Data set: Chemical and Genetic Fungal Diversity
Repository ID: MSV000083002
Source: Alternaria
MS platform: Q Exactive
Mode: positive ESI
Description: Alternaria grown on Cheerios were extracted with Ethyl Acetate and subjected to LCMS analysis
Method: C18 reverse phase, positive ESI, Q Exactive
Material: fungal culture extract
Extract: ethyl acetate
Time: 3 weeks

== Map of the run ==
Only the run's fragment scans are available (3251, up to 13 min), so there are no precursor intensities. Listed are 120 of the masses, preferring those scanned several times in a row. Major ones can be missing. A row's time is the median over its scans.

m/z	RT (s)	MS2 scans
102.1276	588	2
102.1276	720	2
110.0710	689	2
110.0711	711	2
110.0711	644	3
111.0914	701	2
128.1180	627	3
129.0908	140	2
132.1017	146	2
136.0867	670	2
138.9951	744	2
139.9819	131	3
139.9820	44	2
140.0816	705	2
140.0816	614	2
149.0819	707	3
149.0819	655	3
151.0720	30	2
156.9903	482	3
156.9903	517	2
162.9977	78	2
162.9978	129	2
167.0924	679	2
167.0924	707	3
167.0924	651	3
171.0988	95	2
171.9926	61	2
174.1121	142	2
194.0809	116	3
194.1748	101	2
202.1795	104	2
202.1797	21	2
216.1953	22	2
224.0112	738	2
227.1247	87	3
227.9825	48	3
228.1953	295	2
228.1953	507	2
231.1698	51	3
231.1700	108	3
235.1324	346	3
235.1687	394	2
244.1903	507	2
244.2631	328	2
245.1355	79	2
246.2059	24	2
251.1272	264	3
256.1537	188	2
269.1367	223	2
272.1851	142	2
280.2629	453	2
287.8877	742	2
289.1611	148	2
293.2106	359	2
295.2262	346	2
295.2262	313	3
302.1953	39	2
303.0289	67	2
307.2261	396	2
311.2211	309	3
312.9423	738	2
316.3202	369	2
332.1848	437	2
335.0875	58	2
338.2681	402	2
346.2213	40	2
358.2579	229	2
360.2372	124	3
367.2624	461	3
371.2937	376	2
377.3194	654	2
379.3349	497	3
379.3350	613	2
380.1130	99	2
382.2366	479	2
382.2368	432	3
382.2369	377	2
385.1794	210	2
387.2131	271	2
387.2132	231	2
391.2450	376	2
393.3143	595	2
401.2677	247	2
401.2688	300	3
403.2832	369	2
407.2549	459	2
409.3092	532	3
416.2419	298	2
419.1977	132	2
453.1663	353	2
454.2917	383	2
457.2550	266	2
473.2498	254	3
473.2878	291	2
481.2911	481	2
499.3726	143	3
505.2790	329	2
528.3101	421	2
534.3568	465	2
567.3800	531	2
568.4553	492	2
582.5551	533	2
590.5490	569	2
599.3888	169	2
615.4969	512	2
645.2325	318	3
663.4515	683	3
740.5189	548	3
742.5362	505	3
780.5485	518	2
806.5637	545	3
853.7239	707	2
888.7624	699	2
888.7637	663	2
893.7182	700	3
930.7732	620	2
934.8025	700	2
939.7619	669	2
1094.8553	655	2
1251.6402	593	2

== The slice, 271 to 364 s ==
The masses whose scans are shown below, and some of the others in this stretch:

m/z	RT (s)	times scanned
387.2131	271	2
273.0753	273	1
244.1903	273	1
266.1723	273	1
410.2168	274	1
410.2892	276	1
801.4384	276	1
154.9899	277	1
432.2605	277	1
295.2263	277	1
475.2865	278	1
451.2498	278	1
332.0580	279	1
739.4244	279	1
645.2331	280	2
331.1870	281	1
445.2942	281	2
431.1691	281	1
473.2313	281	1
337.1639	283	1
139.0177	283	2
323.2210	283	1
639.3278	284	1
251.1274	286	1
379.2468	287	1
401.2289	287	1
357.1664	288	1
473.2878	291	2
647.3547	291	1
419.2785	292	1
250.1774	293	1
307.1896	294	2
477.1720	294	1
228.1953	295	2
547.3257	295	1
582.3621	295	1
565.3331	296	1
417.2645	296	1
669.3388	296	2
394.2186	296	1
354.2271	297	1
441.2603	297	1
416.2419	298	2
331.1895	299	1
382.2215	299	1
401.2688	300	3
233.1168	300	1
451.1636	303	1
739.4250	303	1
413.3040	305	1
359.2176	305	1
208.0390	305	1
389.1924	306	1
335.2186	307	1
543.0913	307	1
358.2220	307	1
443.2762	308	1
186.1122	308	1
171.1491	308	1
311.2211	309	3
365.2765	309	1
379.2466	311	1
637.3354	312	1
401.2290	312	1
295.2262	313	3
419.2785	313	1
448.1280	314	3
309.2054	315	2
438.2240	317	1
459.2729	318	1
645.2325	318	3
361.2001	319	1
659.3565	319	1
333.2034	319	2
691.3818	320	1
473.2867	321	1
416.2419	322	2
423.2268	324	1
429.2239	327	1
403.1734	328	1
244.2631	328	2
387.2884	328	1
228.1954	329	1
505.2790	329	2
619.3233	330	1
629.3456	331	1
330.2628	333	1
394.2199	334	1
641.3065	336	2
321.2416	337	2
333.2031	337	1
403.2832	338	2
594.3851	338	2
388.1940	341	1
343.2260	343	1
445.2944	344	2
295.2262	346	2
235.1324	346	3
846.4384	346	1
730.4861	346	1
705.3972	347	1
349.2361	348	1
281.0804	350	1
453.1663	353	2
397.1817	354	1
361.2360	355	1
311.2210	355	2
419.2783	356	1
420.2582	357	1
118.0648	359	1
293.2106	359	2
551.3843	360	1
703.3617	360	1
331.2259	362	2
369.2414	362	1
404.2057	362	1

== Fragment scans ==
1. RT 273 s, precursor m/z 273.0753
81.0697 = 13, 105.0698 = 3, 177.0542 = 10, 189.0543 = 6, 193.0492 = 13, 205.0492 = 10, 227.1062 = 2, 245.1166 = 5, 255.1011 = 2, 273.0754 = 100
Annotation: Likely formula C15H12O5 ([M+H]+, ion C15H13O5+).
Peaks:
- 273.0754 = C15H13O5+ (precursor)
- 205.0492 = C11H9O4+ (C4H4O lost)
- 193.0492 = C10H9O4+ (C5H4O lost)
- 189.0543 = C11H9O3+ (C4H4O2 lost)
- 177.0542 = C10H9O3+ (C5H4O2 lost)
- 105.0698 = C8H9+

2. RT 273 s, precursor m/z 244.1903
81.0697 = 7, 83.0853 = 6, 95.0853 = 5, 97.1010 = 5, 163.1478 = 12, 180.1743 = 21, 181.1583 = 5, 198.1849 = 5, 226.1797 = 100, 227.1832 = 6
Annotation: Likely formula C13H25NO3 ([M+H]+, ion C13H26NO3+). Likely class: Fatty Acyls.
Candidates for C13H25NO3 [M+H]+, with the chance of each:
- 13-amino-13-oxotridecanoic acid, NC(=O)CCCCCCCCCCCC(=O)O (in silico): 0.21
- none of these: 0.79
Peaks:
- 226.1797 = C13H24NO2+ (H2O lost)
- 198.1849 = C12H24NO+ (CH2O2 lost)
- 181.1583 = C12H21O+ (CH5NO2 lost)
- 180.1743 = C12H22N+ (CH2O2 + H2O lost)
- 163.1478 = C12H19+
- 97.1010 = C7H13+
- 95.0853 = C7H11+
- 83.0853 = C6H11+
- 81.0697 = C6H9+

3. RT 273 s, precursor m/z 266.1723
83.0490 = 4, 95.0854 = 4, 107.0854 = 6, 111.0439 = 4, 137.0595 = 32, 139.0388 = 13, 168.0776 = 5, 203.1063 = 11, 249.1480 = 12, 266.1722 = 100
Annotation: Appears at about the same time as scan 2, and the two masses fit one molecule, C13H25NO3, as [M+H]+ there and [M+Na]+ here. [M+Na]+ of C13H25NO3; probably N-Undecanoylglycine, CCCCCCCCCCC(=O)NCC(=O)O or a near isomer. Another ion of the same compound would help confirm this.
Peaks:
- 266.1722 = C13H25NNaO3+ (precursor)
- 137.0595 = C8H9O2+
- 111.0439 = C6H7O2+
- 107.0854 = C8H11+
- 95.0854 = C7H11+
- 83.0490 = C5H7O+

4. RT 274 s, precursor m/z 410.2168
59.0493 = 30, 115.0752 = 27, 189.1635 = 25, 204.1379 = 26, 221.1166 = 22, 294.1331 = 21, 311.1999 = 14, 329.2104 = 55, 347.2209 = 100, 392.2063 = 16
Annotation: Best ion formula, uncertain: C21H32NO7+.
Peaks:
- 392.2063 = C21H30NO6+ (H2O lost)
- 294.1331 = C15H20NO5+
- 221.1166 = C13H17O3+
- 204.1379 = C13H18NO+
- 189.1635 = C14H21+
- 115.0752 = C6H11O2+
- 59.0493 = C3H7O+

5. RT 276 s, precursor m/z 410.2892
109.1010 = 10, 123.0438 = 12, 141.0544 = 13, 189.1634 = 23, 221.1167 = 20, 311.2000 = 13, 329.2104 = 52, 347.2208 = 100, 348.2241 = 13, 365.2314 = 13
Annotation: Likely formula C23H36O5 ([M+NH4]+, ion C23H40NO5+).
Peaks:
- 365.2314 = C21H33O5+ (C2H7N lost)
- 347.2208 = C21H31O4+
- 329.2104 = C21H29O3+
- 311.2000 = C21H27O2+
- 221.1167 = C13H17O3+
- 189.1634 = C14H21+
- 141.0544 = C7H9O3+
- 123.0438 = C7H7O2+
- 109.1010 = C8H13+

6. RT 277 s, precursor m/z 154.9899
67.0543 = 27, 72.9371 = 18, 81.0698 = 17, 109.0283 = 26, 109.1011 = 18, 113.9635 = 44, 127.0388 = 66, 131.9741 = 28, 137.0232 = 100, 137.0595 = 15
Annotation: Likely iron adduct ion: FeC4H7N2O+.

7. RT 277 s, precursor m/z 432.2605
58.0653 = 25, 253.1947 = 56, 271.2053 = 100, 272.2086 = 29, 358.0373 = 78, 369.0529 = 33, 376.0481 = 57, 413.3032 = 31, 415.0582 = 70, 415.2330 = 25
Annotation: Best ion formula, uncertain: C22H34N5O4+. A better scan would help confirm this.

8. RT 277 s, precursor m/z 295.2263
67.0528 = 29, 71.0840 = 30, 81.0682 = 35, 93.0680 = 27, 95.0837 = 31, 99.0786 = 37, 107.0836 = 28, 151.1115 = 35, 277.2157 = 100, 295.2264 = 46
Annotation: Ion formula C18H31O3+; adduct and structure open. A better scan would help confirm this. Much of the strong signal is not assigned to this ion.

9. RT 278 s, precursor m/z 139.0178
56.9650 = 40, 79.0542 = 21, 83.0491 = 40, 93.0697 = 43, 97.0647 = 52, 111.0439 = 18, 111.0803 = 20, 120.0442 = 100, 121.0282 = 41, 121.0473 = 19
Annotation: Likely calcium adduct ion: CaC4H7N2O+. A better scan would help confirm this.

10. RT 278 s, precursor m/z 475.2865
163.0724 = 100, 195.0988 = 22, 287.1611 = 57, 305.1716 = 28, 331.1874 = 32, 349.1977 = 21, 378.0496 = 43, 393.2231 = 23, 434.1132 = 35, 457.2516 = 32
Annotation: Unassigned.

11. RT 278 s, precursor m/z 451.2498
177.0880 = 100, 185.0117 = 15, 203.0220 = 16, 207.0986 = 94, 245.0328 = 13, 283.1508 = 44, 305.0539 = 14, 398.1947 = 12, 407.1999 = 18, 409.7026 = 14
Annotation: Unassigned.

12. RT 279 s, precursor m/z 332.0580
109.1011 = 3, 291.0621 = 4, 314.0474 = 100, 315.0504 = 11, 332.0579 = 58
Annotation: Best ion formula, uncertain: C16H14NO5S+.
Candidates for C16H13NO5S [M+H]+, with the chance of each:
- Altenusinoide B, COc1cc(O)c(C(=O)O)c(-c2cc(O)c3ncsc3c2C)c1: 0.16
- Altenusinoide A, COc1cc(O)c(C(=O)O)c(-c2c(C)cc(O)c3ncsc23)c1: 0.10
- none of these: 0.74
Peaks:
- 332.0579 = C16H14NO5S+ (precursor)
- 314.0474 = C16H12NO4S+ (H2O lost)

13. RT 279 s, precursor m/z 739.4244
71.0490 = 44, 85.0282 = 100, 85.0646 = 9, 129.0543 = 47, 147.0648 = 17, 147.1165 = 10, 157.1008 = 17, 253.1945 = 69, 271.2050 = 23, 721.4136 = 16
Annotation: Tentatively CC1OC(OC2C(OC3CCC4(C)C(=CCC5C4CCC4(C)C5CC5OC6(CCC(CO)CO6)C(C)C54)C3)OC(CO)C(O)C2O)C(O)C(O)C1O or a related isomer (C39H62O13, [M+H]+). Likely class: Steroids and steroid derivatives.
Peaks:
- 721.4136 = C39H61O12+ (H2O lost)
- 271.2050 = C19H27O+
- 253.1945 = C19H25+
- 157.1008 = C12H13+
- 147.1165 = C11H15+
- 147.0648 = C6H11O4+
- 129.0543 = C6H9O3+
- 85.0646 = C5H9O+
- 85.0282 = C4H5O2+
- 71.0490 = C4H7O+

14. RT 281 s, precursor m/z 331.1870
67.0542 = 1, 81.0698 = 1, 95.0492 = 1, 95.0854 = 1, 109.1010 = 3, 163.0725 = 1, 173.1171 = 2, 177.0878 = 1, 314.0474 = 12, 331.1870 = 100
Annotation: Best ion formula, uncertain: C18H28NaO4+. A better scan would help confirm this.

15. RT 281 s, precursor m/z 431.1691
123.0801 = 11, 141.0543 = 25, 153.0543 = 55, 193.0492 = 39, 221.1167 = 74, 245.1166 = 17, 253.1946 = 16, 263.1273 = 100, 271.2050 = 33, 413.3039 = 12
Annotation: Best ion formula, uncertain: C23H27O8+.
Peaks:
- 263.1273 = C15H19O4+
- 253.1946 = C19H25+
- 245.1166 = C15H17O3+
- 221.1167 = C13H17O3+
- 193.0492 = C10H9O4+
- 153.0543 = C8H9O3+
- 141.0543 = C7H9O3+
- 123.0801 = C8H11O+

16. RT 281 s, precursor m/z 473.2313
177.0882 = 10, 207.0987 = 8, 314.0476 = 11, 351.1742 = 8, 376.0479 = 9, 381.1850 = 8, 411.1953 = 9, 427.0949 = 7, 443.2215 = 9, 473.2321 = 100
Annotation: Precursor loses CH2O to 443.2215.

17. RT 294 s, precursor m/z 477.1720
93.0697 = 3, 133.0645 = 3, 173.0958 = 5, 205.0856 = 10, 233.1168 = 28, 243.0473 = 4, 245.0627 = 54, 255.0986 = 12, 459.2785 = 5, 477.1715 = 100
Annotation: Likely formula C22H30O10 ([M+Na]+, ion C22H30NaO10+).
Peaks:
- 477.1715 = C22H30NaO10+ (precursor)
- 255.0986 = C14H16NaO3+
- 245.0627 = C8H14NaO7+
- 243.0473 = C8H12NaO7+
- 233.1168 = C14H17O3+
- 205.0856 = C12H13O3+
- 173.0958 = C12H13O+
- 133.0645 = C9H9O+
- 93.0697 = C7H9+

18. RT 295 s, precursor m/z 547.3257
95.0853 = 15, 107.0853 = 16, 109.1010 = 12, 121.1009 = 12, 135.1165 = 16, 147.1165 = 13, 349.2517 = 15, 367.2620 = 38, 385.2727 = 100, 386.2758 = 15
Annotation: Likely formula C31H46O8 ([M+H]+, ion C31H47O8+).
Peaks:
- 385.2727 = C25H37O3+
- 367.2620 = C25H35O2+
- 349.2517 = C25H33O+
- 147.1165 = C11H15+
- 135.1165 = C10H15+
- 121.1009 = C9H13+
- 109.1010 = C8H13+
- 107.0853 = C8H11+
- 95.0853 = C7H11+

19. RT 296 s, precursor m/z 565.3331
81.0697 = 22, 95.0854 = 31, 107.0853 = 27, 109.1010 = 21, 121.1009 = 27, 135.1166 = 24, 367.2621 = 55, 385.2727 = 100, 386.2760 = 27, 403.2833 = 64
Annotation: Small ions: 135.1166 C10H15+, 121.1009 C9H13+, 109.1010 C8H13+, 107.0853 C8H11+, 95.0854 C7H11+, 81.0697 C6H9+.

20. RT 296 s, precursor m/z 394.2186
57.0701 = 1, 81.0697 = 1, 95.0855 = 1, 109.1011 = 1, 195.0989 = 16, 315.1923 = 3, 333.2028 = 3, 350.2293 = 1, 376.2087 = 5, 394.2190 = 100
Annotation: Likely formula C19H33NO6 ([M+Na]+, ion C19H33NNaO6+).
Peaks:
- 394.2190 = C19H33NNaO6+ (precursor)
- 376.2087 = C19H31NNaO5+ (H2O lost)
- 350.2293 = C18H33NNaO4+ (CO2 lost)
- 333.2028 = C18H30NaO4+ (CH3NO2 lost)
- 315.1923 = C18H28NaO3+ (CH5NO3 lost)
- 195.0989 = C9H16NaO3+
- 109.1011 = C8H13+
- 95.0855 = C7H11+
- 81.0697 = C6H9+
- 57.0701 = C4H9+

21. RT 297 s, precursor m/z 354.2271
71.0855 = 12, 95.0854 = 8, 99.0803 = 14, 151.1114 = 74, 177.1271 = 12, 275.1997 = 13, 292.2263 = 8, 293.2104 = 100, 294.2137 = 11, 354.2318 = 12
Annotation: Best ion formula, uncertain: C19H32NO5+.
Peaks:
- 293.2104 = C18H29O3+ (CH3NO2 lost)
- 292.2263 = C18H30NO2+ (CH2O3 lost)
- 275.1997 = C18H27O2+ (CH5NO3 lost)
- 177.1271 = C12H17O+
- 151.1114 = C10H15O+
- 99.0803 = C6H11O+
- 95.0854 = C7H11+
- 71.0855 = C5H11+

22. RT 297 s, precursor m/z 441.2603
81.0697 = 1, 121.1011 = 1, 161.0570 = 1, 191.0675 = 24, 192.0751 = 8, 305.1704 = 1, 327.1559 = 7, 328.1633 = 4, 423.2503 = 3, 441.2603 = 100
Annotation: Likely formula C25H38O5 ([M+Na]+, ion C25H38NaO5+).
Peaks:
- 441.2603 = C25H38NaO5+ (precursor)
- 423.2503 = C25H36NaO4+ (H2O lost)
- 328.1633 = C18H25NaO4+•
- 327.1559 = C18H24NaO4+
- 191.0675 = C9H12NaO3+
- 161.0570 = C8H10NaO2+
- 121.1011 = C9H13+
- 81.0697 = C6H9+

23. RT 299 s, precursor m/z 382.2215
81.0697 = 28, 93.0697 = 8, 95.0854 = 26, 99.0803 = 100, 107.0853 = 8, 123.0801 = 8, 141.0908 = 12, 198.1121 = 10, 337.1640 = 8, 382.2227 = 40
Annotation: Likely formula C20H28O6 ([M+NH4]+, ion C20H32NO6+).
Peaks:
- 382.2227 = C20H32NO6+ (precursor)
- 337.1640 = C18H25O6+ (C2H7N lost)
- 198.1121 = C10H16NO3+
- 141.0908 = C8H13O2+
- 123.0801 = C8H11O+
- 107.0853 = C8H11+
- 99.0803 = C6H11O+
- 95.0854 = C7H11+
- 93.0697 = C7H9+
- 81.0697 = C6H9+

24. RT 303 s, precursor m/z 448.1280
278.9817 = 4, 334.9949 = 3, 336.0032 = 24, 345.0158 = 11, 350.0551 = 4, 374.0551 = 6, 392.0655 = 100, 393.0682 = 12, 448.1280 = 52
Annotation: Likely metal adduct ion.

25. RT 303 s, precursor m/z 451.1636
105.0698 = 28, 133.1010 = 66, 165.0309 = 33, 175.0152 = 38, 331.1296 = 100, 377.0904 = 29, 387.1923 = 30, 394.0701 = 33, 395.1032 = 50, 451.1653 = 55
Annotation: Small ions: 133.1010 C10H13+, 105.0698 C8H9+.

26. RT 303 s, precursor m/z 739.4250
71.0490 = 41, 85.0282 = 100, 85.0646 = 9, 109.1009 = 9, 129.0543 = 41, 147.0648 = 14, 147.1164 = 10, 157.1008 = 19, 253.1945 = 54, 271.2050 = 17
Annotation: Tentatively CC1OC(OC2C(OC3CCC4(C)C(=CCC5C4CCC4(C)C5CC5OC6(CCC(CO)CO6)C(C)C54)C3)OC(CO)C(O)C2O)C(O)C(O)C1O or a related isomer (C39H62O13, [M+H]+).
Peaks:
- 271.2050 = C19H27O+
- 253.1945 = C19H25+
- 157.1008 = C12H13+
- 147.1164 = C11H15+
- 147.0648 = C6H11O4+
- 129.0543 = C6H9O3+
- 109.1009 = C8H13+
- 85.0646 = C5H9O+
- 85.0282 = C4H5O2+
- 71.0490 = C4H7O+

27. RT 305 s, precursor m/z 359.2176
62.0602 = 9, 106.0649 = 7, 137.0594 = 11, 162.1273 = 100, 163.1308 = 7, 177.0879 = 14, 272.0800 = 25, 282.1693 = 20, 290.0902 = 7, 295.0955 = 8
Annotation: Best ion formula, uncertain: C17H31N2O6+. A better scan would help confirm this.
Peaks:
- 282.1693 = C15H24NO4+ (C2H7NO2 lost)
- 162.1273 = C11H16N+
- 137.0594 = C8H9O2+
- 106.0649 = C7H8N+
- 62.0602 = C2H8NO+

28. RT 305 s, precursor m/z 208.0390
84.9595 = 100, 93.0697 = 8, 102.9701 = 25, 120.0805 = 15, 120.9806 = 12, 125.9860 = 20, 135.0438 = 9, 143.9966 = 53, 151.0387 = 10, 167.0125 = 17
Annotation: Likely calcium adduct ion: CaC7H10N3O2+.

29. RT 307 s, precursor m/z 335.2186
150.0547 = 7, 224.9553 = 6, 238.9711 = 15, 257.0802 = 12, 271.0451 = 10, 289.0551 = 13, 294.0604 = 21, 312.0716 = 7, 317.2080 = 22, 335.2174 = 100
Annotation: Likely formula C18H32O4 ([M+Na]+, ion C18H32NaO4+).

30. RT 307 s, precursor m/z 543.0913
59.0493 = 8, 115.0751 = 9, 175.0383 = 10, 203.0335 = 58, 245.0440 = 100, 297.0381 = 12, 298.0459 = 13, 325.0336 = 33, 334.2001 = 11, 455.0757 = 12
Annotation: Likely formula C29H18O11 ([M+H]+, ion C29H19O11+).
Peaks:
- 455.0757 = C26H15O8+ (C3H4O3 lost)
- 325.0336 = C17H9O7+
- 298.0459 = C16H10O6+•
- 297.0381 = C16H9O6+
- 245.0440 = C13H9O5+
- 203.0335 = C11H7O4+
- 175.0383 = C10H7O3+

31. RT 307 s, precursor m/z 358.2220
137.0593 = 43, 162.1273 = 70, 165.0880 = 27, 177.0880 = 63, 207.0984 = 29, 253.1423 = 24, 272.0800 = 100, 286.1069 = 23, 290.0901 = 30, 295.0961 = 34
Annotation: Small ions: 162.1273 C11H16N+.

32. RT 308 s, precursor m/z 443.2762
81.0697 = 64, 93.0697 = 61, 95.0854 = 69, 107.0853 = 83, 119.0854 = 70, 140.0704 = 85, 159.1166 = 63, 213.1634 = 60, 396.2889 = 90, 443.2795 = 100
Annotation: Best ion formula, uncertain: C27H39O5+. A better scan would help confirm this.
Peaks:
- 443.2795 = C27H39O5+ (precursor)
- 213.1634 = C16H21+
- 159.1166 = C12H15+
- 119.0854 = C9H11+
- 107.0853 = C8H11+
- 95.0854 = C7H11+
- 93.0697 = C7H9+
- 81.0697 = C6H9+

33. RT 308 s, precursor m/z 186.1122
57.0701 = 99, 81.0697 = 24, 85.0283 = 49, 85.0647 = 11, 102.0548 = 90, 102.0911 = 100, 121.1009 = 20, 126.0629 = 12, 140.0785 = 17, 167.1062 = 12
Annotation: Likely formula C9H15NO3 ([M+H]+, ion C9H16NO3+).
Candidates for C9H15NO3 [M+H]+, with the chance of each:
- CC(=O)CC(=O)NC(=O)CC(C)C (in silico): 0.07
- 2-methyl-N-(3-oxobutanoyl)butanamide, CCC(C)C(=O)NC(=O)CC(C)=O: 0.06
- N-(3-oxobutanoyl)pentanamide, CCCCC(=O)NC(=O)CC(C)=O: 0.04
- none of these: 0.83
Peaks:
- 102.0911 = C5H12NO+ (C4H4O2 lost)
- 102.0548 = C4H8NO2+ (C5H8O lost)
- 85.0647 = C5H9O+
- 85.0283 = C4H5O2+
- 81.0697 = C6H9+
- 57.0701 = C4H9+

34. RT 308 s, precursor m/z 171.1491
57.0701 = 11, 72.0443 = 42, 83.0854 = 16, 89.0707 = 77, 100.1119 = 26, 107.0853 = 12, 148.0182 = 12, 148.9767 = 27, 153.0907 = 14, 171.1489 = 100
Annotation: Likely formula C9H18N2O ([M+H]+, ion C9H19N2O+).
Peaks:
- 171.1489 = C9H19N2O+ (precursor)
- 107.0853 = C8H11+
- 100.1119 = C6H14N+ (C3H5NO lost)
- 89.0707 = C3H9N2O+ (C6H10 lost)
- 83.0854 = C6H11+ (C3H8N2O lost)
- 72.0443 = C3H6NO+ (C6H13N lost)
- 57.0701 = C4H9+

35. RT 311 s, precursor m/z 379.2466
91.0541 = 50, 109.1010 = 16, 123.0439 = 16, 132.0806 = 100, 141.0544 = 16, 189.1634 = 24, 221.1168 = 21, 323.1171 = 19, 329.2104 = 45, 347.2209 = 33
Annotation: Likely formula C22H34O5 ([M+H]+, ion C22H35O5+).
Peaks:
- 347.2209 = C21H31O4+ (CH4O lost)
- 329.2104 = C21H29O3+
- 221.1168 = C13H17O3+
- 189.1634 = C14H21+
- 141.0544 = C7H9O3+
- 123.0439 = C7H7O2+
- 109.1010 = C8H13+
- 91.0541 = C7H7+

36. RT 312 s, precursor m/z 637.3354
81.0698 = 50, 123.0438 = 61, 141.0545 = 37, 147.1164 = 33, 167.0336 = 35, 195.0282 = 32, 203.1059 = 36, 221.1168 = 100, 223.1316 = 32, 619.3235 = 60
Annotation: Precursor ion composition C37H49O9+; no structure assigned.
Peaks:
- 619.3235 = C37H47O8+ (H2O lost)
- 223.1316 = C13H19O3+
- 221.1168 = C13H17O3+
- 203.1059 = C13H15O2+
- 195.0282 = C9H7O5+
- 167.0336 = C8H7O4+
- 147.1164 = C11H15+
- 141.0545 = C7H9O3+
- 123.0438 = C7H7O2+
- 81.0698 = C6H9+

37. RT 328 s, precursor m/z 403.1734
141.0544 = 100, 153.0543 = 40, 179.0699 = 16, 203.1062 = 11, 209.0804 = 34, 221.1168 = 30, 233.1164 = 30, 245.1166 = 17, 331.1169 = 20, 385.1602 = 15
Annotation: Likely formula C22H26O7 ([M+H]+, ion C22H27O7+).
Peaks:
- 331.1169 = C18H19O6+ (C4H8O lost)
- 245.1166 = C15H17O3+
- 233.1164 = C14H17O3+
- 221.1168 = C13H17O3+
- 209.0804 = C11H13O4+
- 203.1062 = C13H15O2+
- 179.0699 = C10H11O3+
- 153.0543 = C8H9O3+
- 141.0544 = C7H9O3+

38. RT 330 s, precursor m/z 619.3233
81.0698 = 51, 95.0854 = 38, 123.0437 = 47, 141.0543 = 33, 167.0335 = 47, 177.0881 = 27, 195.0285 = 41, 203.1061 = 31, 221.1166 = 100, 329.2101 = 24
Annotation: Likely formula C37H46O8 ([M+H]+, ion C37H47O8+). Another ion of the same compound would help confirm this.
Peaks:
- 329.2101 = C21H29O3+
- 221.1166 = C13H17O3+
- 203.1061 = C13H15O2+
- 195.0285 = C9H7O5+
- 167.0335 = C8H7O4+
- 141.0543 = C7H9O3+
- 123.0437 = C7H7O2+
- 95.0854 = C7H11+
- 81.0698 = C6H9+

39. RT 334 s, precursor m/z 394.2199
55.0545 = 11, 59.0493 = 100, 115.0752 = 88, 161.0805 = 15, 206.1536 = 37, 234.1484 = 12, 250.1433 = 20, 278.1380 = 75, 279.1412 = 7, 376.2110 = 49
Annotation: Small ions: 161.0805 C7H13O4+, 115.0752 C6H11O2+, 59.0493 C3H7O+, 55.0545 C4H7+.

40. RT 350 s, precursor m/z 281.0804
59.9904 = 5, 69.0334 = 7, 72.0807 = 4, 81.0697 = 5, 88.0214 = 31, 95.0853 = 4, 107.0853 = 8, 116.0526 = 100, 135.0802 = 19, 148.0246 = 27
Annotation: Likely formula C10H20N2OS3 ([M+H]+, ion C10H21N2OS3+).
Candidates for C10H20N2OS3 [M+H]+, with the chance of each:
- S-(diethylcarbamothioylsulfanyl) N,N-diethylcarbamothioate, CCN(CC)C(=O)SSC(=S)N(CC)CC: 0.47
- none of these: 0.53
Peaks:
- 148.0246 = C5H10NS2+
- 135.0802 = C9H11O+
- 116.0526 = C5H10NS+
- 107.0853 = C8H11+
- 95.0853 = C7H11+
- 88.0214 = C3H6NS+
- 81.0697 = C6H9+
- 72.0807 = C4H10N+
- 69.0334 = C4H5O+
- 59.9904 = CH2NS+

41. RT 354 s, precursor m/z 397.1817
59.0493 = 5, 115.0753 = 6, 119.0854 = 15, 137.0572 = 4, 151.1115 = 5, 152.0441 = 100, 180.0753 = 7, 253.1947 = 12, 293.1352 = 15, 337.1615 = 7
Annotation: Small ions: 119.0854 C9H11+, 115.0753 C6H11O2+. Ranked ion formulas (unconfirmed): C18H30NaO8+ 0.13.

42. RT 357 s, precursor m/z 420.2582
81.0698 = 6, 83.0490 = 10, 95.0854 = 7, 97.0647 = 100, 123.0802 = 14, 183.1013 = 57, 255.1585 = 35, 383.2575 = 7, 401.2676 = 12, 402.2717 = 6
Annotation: Likely formula C20H34O8 ([M+NH4]+, ion C20H38NO8+).
Peaks:
- 255.1585 = C14H23O4+
- 183.1013 = C10H15O3+
- 123.0802 = C8H11O+
- 97.0647 = C6H9O+
- 95.0854 = C7H11+
- 83.0490 = C5H7O+
- 81.0698 = C6H9+

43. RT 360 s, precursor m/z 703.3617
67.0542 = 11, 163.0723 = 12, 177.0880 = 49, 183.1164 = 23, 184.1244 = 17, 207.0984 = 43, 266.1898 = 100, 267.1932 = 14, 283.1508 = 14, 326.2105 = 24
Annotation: Small ions: 67.0542 C5H7+.

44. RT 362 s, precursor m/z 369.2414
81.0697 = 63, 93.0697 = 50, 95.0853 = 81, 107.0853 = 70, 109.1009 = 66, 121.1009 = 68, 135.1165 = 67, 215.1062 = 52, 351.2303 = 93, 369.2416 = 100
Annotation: Ion formula C24H33O3+; adduct and structure open.
Peaks:
- 369.2416 = C24H33O3+ (precursor)
- 351.2303 = C24H31O2+ (H2O lost)
- 215.1062 = C14H15O2+
- 135.1165 = C10H15+
- 121.1009 = C9H13+
- 109.1009 = C8H13+
- 107.0853 = C8H11+
- 95.0853 = C7H11+
- 93.0697 = C7H9+
- 81.0697 = C6H9+

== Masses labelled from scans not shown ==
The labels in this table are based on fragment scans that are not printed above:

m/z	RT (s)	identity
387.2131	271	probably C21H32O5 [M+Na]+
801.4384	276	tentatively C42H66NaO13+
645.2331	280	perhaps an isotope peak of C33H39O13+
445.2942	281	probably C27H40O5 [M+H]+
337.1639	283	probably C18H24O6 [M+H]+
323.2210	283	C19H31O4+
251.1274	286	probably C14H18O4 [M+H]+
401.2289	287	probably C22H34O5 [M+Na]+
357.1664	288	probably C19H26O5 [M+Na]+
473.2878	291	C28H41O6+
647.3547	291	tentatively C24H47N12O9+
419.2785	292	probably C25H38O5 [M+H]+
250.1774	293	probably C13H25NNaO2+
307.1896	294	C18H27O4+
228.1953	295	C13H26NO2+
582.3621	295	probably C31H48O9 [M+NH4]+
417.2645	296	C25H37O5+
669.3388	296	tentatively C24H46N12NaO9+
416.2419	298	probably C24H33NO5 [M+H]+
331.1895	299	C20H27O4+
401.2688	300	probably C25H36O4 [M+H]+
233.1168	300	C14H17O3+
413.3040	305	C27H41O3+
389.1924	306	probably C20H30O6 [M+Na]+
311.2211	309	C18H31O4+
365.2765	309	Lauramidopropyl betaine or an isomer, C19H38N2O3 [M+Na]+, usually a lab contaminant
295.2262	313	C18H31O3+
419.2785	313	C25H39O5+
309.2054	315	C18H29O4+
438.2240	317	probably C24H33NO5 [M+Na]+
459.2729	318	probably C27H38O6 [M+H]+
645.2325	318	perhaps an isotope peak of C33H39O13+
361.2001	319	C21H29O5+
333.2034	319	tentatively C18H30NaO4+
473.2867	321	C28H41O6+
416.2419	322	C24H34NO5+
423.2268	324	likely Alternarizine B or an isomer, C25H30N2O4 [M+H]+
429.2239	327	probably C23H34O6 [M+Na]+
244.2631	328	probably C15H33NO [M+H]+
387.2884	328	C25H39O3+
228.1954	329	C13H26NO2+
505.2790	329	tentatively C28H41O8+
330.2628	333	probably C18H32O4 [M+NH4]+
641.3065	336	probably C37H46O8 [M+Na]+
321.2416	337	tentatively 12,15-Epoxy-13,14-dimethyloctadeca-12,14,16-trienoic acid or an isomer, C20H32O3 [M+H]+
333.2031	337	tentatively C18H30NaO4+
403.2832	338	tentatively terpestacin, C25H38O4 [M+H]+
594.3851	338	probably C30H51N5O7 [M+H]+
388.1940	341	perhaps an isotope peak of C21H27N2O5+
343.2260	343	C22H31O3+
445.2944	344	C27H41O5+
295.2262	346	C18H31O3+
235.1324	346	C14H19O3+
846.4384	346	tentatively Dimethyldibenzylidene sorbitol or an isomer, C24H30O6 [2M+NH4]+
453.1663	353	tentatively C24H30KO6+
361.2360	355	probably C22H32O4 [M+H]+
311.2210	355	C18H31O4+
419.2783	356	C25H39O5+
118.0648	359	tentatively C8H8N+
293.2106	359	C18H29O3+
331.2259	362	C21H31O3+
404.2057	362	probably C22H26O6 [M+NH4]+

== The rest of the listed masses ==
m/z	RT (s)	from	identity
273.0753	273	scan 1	probably C15H12O5 [M+H]+
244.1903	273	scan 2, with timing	probably [M+H]+ of the molecule that gives 266.1723 (likely N-Undecanoylglycine or an isomer)
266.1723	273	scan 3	likely N-Undecanoylglycine or an isomer, C13H25NO3 [M+Na]+
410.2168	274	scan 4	tentatively C21H32NO7+
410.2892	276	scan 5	probably C23H36O5 [M+NH4]+
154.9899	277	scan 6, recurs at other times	probably an iron adduct ion (perhaps background, or a peak's tail)
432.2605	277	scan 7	tentatively C22H34N5O4+
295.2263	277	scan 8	probably C18H31O3+ (the spectrum may be mixed)
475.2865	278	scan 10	unlabelled
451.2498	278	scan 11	unlabelled
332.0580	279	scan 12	tentatively C16H14NO5S+
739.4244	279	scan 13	tentatively CC1OC(OC2C(OC3CCC4(C)C(=CCC5C4CCC4(C)C5CC5OC6(CCC(CO)CO6)C(C)C54)C3)OC(CO)C(O)C2O)C(O)C(O)C1O or an isomer, C39H62O13 [M+H]+
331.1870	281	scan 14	tentatively C18H28NaO4+
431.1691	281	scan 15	tentatively C23H27O8+
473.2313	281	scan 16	unlabelled
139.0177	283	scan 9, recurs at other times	probably a calcium adduct ion (perhaps background, or a peak's tail)
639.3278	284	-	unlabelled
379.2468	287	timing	probably [M+H]+ of the molecule that gives 401.2289 (C22H34O5)
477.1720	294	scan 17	probably C22H30O10 [M+Na]+
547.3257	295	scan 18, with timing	probably [M+H-H2O]+ of the molecule that gives 582.3621 (C31H48O9)
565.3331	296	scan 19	unlabelled
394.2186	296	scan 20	probably C19H33NO6 [M+Na]+
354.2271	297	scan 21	tentatively C19H32NO5+
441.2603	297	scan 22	probably C25H38O5 [M+Na]+
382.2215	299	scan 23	probably C20H28O6 [M+NH4]+
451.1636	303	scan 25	unlabelled
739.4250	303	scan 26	tentatively CC1OC(OC2C(OC3CCC4(C)C(=CCC5C4CCC4(C)C5CC5OC6(CCC(CO)CO6)C(C)C54)C3)OC(CO)C(O)C2O)C(O)C(O)C1O or an isomer, C39H62O13 [M+H]+
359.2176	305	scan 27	tentatively C17H31N2O6+
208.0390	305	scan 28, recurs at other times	probably a calcium adduct ion (perhaps background, or a peak's tail)
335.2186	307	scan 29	probably C18H32O4 [M+Na]+
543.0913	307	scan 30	probably C29H18O11 [M+H]+
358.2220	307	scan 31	unlabelled
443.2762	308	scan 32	tentatively C27H39O5+
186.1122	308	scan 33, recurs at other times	probably C9H15NO3 [M+H]+ (perhaps background, or a peak's tail)
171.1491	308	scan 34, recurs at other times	probably C9H18N2O [M+H]+ (perhaps background, or a peak's tail)
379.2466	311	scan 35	probably C22H34O5 [M+H]+
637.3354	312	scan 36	C37H49O9+
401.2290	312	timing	probably [M+Na]+ of the molecule that gives 379.2466 (C22H34O5)
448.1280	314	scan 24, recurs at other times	probably a metal adduct ion (perhaps background, or a peak's tail)
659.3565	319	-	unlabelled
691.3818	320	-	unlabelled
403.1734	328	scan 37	probably C22H26O7 [M+H]+
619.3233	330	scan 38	probably C37H46O8 [M+H]+
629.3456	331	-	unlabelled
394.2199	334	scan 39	unlabelled
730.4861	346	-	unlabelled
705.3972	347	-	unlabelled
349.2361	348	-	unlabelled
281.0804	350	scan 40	probably C10H20N2OS3 [M+H]+
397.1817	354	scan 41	unlabelled
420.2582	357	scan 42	probably C20H34O8 [M+NH4]+
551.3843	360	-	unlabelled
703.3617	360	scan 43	unlabelled
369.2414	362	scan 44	C24H33O3+

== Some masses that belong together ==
- At 273 s, 2 masses probably come from one molecule, likely N-Undecanoylglycine or an isomer (C13H25NO3): 266.1723 [M+Na]+ and 244.1903 [M+H]+.
- At 287 s, 2 masses probably come from one molecule, C22H34O5: 401.2289 [M+Na]+ and 379.2468 [M+H]+.
- At 295 s, 2 masses probably come from one molecule, C31H48O9: 582.3621 [M+NH4]+ and 547.3257 [M+H-H2O]+.
- At 311 s, 2 masses probably come from one molecule, C22H34O5: 379.2466 [M+H]+ and 401.2290 [M+Na]+.